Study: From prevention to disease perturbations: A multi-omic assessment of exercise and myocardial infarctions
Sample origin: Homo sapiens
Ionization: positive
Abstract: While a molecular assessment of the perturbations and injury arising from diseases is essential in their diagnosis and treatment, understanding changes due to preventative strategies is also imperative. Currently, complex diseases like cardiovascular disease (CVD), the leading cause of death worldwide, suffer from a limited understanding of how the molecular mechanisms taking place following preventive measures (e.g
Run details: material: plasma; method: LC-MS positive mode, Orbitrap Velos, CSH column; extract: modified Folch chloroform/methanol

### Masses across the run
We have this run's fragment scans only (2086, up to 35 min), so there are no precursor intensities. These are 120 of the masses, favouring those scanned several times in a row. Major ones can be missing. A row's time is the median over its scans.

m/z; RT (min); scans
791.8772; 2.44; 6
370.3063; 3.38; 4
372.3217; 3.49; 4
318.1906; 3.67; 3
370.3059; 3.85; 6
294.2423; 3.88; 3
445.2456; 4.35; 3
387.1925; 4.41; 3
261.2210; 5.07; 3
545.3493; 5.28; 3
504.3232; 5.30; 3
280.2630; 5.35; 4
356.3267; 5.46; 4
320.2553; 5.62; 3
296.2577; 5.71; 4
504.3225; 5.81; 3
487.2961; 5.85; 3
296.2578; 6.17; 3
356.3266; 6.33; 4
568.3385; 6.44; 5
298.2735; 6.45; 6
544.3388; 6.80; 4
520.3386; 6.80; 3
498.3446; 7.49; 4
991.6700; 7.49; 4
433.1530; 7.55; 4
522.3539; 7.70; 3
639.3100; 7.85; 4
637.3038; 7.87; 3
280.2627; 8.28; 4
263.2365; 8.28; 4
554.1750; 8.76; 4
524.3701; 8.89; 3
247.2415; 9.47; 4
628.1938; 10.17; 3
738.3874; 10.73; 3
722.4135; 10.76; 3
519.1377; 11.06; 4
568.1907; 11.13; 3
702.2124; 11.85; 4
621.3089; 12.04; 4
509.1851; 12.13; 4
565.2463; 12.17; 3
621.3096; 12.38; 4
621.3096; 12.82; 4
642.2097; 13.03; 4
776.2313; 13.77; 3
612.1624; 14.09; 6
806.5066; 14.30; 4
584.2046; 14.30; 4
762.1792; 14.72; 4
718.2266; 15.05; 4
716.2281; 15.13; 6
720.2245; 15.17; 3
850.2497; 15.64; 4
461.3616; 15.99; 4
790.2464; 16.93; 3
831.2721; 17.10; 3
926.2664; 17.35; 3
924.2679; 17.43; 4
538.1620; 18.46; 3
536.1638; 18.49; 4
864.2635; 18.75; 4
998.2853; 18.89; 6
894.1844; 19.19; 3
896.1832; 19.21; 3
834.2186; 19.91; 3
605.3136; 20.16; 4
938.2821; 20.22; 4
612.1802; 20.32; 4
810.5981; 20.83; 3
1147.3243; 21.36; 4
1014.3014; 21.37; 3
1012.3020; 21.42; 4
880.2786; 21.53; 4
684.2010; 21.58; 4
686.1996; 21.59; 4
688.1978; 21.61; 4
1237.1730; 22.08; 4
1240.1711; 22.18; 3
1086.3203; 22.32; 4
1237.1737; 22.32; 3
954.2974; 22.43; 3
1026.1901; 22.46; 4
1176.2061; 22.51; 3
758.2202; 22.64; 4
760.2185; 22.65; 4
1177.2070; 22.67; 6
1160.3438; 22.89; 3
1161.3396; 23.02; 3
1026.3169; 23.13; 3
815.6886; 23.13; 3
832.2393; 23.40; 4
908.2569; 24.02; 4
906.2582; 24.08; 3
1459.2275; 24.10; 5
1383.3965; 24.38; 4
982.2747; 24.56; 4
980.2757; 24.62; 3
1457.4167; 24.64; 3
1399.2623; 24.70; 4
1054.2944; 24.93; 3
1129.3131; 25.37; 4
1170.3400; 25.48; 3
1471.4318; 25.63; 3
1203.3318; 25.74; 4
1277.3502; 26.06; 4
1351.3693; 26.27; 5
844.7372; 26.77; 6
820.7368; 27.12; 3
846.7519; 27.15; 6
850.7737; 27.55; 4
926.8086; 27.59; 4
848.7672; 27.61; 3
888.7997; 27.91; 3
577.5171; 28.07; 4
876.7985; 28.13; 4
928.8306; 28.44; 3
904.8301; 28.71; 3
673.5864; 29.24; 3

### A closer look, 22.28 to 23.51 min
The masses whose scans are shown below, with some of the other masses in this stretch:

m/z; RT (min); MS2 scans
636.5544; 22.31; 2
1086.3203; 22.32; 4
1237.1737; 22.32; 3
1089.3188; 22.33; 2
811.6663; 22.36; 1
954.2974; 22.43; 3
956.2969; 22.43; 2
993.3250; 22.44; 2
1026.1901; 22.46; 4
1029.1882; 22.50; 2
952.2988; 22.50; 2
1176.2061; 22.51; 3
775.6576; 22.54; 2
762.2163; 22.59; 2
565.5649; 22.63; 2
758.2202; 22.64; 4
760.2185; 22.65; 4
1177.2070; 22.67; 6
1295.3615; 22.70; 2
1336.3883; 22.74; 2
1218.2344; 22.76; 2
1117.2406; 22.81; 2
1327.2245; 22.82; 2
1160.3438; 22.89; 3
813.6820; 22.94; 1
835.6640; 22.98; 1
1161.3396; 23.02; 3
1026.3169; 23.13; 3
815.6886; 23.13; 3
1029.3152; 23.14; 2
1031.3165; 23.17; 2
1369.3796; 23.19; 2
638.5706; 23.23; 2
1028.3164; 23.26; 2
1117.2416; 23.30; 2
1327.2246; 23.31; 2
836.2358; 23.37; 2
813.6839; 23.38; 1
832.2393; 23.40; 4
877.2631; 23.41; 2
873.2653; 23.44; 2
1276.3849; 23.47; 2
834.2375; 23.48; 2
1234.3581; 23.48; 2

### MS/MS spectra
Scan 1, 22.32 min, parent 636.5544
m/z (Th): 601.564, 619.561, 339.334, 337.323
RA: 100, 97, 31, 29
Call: Best ion formula, uncertain: C39H74NO5+. This scan alone may not settle the call. Much of the strong signal is not assigned to this ion.

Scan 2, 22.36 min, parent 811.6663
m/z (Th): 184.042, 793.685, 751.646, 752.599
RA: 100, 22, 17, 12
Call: Best ion formula, uncertain: C47H92N2O6P+. This scan alone may not settle the call. Much of the strong signal is not assigned to this ion.

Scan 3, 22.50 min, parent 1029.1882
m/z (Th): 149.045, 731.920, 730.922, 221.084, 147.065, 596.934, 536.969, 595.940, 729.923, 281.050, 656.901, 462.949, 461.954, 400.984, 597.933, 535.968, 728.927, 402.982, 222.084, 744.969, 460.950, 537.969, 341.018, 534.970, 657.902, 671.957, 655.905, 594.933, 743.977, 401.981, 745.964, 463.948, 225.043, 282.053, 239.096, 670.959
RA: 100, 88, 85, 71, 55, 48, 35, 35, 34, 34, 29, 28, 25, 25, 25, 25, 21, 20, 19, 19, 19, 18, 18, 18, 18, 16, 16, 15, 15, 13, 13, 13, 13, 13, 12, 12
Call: By mass alone: 149.045 C5H9O5+, 147.065 C6H11O4+.

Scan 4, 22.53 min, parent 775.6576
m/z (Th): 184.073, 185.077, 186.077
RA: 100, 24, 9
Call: Likely the lipid SM 39:1;O2 (C44H89N2O6P, [M+H]+). The selected precursor is its M+2 isotope peak. Confidence 0.86.

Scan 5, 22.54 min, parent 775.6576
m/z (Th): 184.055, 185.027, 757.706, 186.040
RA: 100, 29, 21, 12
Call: Best ion formula, uncertain: C44H90N2O6P+. The selected precursor is its M+2 isotope peak.

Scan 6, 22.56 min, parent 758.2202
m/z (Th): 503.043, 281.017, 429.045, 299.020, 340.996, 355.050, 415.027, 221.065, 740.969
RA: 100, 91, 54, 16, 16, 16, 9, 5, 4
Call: Reads as siloxane background ion. This scan alone may not settle the call. Confidence 0.93.

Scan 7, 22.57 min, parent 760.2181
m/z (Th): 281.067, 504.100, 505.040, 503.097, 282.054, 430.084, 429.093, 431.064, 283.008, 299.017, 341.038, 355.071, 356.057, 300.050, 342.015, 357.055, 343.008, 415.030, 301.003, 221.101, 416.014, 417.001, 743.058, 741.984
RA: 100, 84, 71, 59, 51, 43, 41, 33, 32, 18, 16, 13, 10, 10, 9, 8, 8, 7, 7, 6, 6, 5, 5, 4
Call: Reads as siloxane background ion. This scan alone may not settle the call. Confidence 0.93.

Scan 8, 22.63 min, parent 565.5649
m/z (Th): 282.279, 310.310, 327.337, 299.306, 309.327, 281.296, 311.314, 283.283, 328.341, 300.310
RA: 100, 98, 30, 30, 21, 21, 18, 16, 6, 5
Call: [M+H]+ of C36H72N2O2; probably N-[2-(hexadecanoylamino)ethyl]octadecanamide, CCCCCCCCCCCCCCCCCC(=O)NCCNC(=O)CCCCCCCCCCCCCCC or a near isomer. Confidence 0.73. Likely class: Fatty Acyls.
Peaks: 327.337 = C20H43N2O+ | 310.310 = C20H40NO+ | 309.327 = C20H41N2+ | 299.306 = C18H39N2O+ | 282.279 = C18H36NO+ | 281.296 = C18H37N2+

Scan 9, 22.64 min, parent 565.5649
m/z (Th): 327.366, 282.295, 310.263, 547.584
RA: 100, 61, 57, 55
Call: Composition C36H73N2O2+; not identified further. This scan alone may not settle the call. Much of the strong signal is not assigned to this ion.

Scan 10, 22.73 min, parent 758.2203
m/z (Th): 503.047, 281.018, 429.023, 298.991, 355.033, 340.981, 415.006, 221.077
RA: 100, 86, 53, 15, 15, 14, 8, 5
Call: Reads as siloxane background ion. This scan alone may not settle the call. Confidence 0.93.

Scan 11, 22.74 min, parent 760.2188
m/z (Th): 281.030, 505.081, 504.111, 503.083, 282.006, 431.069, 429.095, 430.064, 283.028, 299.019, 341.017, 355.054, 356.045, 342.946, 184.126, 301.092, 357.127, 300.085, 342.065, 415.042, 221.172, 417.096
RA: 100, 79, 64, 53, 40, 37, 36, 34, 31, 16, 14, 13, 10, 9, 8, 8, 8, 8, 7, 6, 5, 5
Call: Reads as siloxane background ion. This scan alone may not settle the call. Confidence 0.93.

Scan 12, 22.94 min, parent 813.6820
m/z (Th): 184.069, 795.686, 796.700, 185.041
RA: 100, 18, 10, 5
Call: Best ion formula, uncertain: C47H94N2O6P+.

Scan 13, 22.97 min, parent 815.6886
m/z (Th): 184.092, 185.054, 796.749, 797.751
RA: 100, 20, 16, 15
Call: Best ion formula, uncertain: C47H94N2O6P+. The selected precursor is its M+2 isotope peak.

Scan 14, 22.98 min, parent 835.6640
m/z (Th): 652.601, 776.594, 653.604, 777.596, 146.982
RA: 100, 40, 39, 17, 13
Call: Lipid SM 42:2;O2 (C47H93N2O6P, [M+Na]+); chains and positions are not fixed. Confidence 1.00.
Peaks: 776.594 = C44H84NNaO6P+ (C3H9N lost) | 146.982 = C2H5NaO4P+

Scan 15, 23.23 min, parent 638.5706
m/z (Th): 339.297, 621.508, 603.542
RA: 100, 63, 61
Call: Best ion formula, uncertain: C39H76NO5+. Much of the strong signal is not assigned to this ion.

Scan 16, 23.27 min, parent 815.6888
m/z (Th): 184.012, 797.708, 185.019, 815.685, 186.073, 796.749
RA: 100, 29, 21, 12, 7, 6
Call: Tentatively the lipid SM 42:2;O2 (C47H93N2O6P, [M+H]+). The selected precursor is its M+2 isotope peak. Confidence 0.68.

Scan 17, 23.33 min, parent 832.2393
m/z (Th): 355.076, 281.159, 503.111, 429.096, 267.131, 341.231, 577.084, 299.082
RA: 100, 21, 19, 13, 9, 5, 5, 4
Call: Reads as siloxane background ion. This scan alone may not settle the call. Confidence 0.93.

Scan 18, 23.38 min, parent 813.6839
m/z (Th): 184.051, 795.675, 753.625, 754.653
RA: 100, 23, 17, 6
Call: Best ion formula, uncertain: C47H94N2O6P+. This scan alone may not settle the call.

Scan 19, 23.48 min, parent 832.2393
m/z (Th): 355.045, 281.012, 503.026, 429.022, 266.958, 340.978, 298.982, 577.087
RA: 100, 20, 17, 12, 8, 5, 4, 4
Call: Reads as siloxane background ion. This scan alone may not settle the call. Confidence 0.93.

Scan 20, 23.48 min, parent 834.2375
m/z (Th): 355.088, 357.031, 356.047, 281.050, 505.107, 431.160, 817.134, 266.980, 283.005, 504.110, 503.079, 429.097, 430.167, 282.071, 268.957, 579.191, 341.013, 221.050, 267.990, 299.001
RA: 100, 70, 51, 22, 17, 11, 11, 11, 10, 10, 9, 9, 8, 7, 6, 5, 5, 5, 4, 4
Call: Reads as siloxane background ion. This scan alone may not settle the call. Confidence 0.93.

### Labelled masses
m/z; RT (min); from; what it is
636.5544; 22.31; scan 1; tentatively C39H74NO5+ (the spectrum may be mixed)
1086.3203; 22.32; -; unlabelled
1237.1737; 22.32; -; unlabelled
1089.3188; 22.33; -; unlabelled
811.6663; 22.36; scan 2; tentatively C47H92N2O6P+ (the spectrum may be mixed)
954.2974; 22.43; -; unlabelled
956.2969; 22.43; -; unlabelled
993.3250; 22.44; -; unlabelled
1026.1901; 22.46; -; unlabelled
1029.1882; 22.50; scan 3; unlabelled
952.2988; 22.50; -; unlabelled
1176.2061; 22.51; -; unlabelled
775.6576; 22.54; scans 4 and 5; perhaps an isotope peak of C44H90N2O6P+
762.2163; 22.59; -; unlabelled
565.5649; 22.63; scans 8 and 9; likely N-[2-(hexadecanoylamino)ethyl]octadecanamide or an isomer, C36H72N2O2 [M+H]+, usually a lab contaminant
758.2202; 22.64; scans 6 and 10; probably a siloxane background ion
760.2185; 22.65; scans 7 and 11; probably a siloxane background ion
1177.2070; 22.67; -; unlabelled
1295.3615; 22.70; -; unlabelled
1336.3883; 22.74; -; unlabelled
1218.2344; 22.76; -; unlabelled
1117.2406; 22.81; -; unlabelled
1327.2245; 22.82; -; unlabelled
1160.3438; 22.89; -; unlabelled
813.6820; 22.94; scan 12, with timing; probably [M+H]+ of the molecule that gives 835.6640 (SM 42:2;O2)
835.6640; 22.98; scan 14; SM 42:2;O2, C47H93N2O6P [M+Na]+
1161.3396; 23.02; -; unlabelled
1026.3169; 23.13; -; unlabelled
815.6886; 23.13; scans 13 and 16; perhaps an isotope peak of C47H94N2O6P+
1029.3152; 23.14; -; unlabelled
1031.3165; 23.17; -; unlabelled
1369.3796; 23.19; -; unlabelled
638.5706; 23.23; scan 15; tentatively C39H76NO5+ (the spectrum may be mixed)
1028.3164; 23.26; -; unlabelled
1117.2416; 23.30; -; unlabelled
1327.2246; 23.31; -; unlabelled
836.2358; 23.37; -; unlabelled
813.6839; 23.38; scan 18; tentatively C47H94N2O6P+
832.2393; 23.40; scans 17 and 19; probably a siloxane background ion
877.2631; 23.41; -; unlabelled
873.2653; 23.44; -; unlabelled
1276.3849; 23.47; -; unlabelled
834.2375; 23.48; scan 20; probably a siloxane background ion
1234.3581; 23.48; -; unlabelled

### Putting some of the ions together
- At 22.98 min, 2 masses probably come from one molecule, SM 42:2;O2 (C47H93N2O6P): 835.6640 [M+Na]+ and 813.6820 [M+H]+.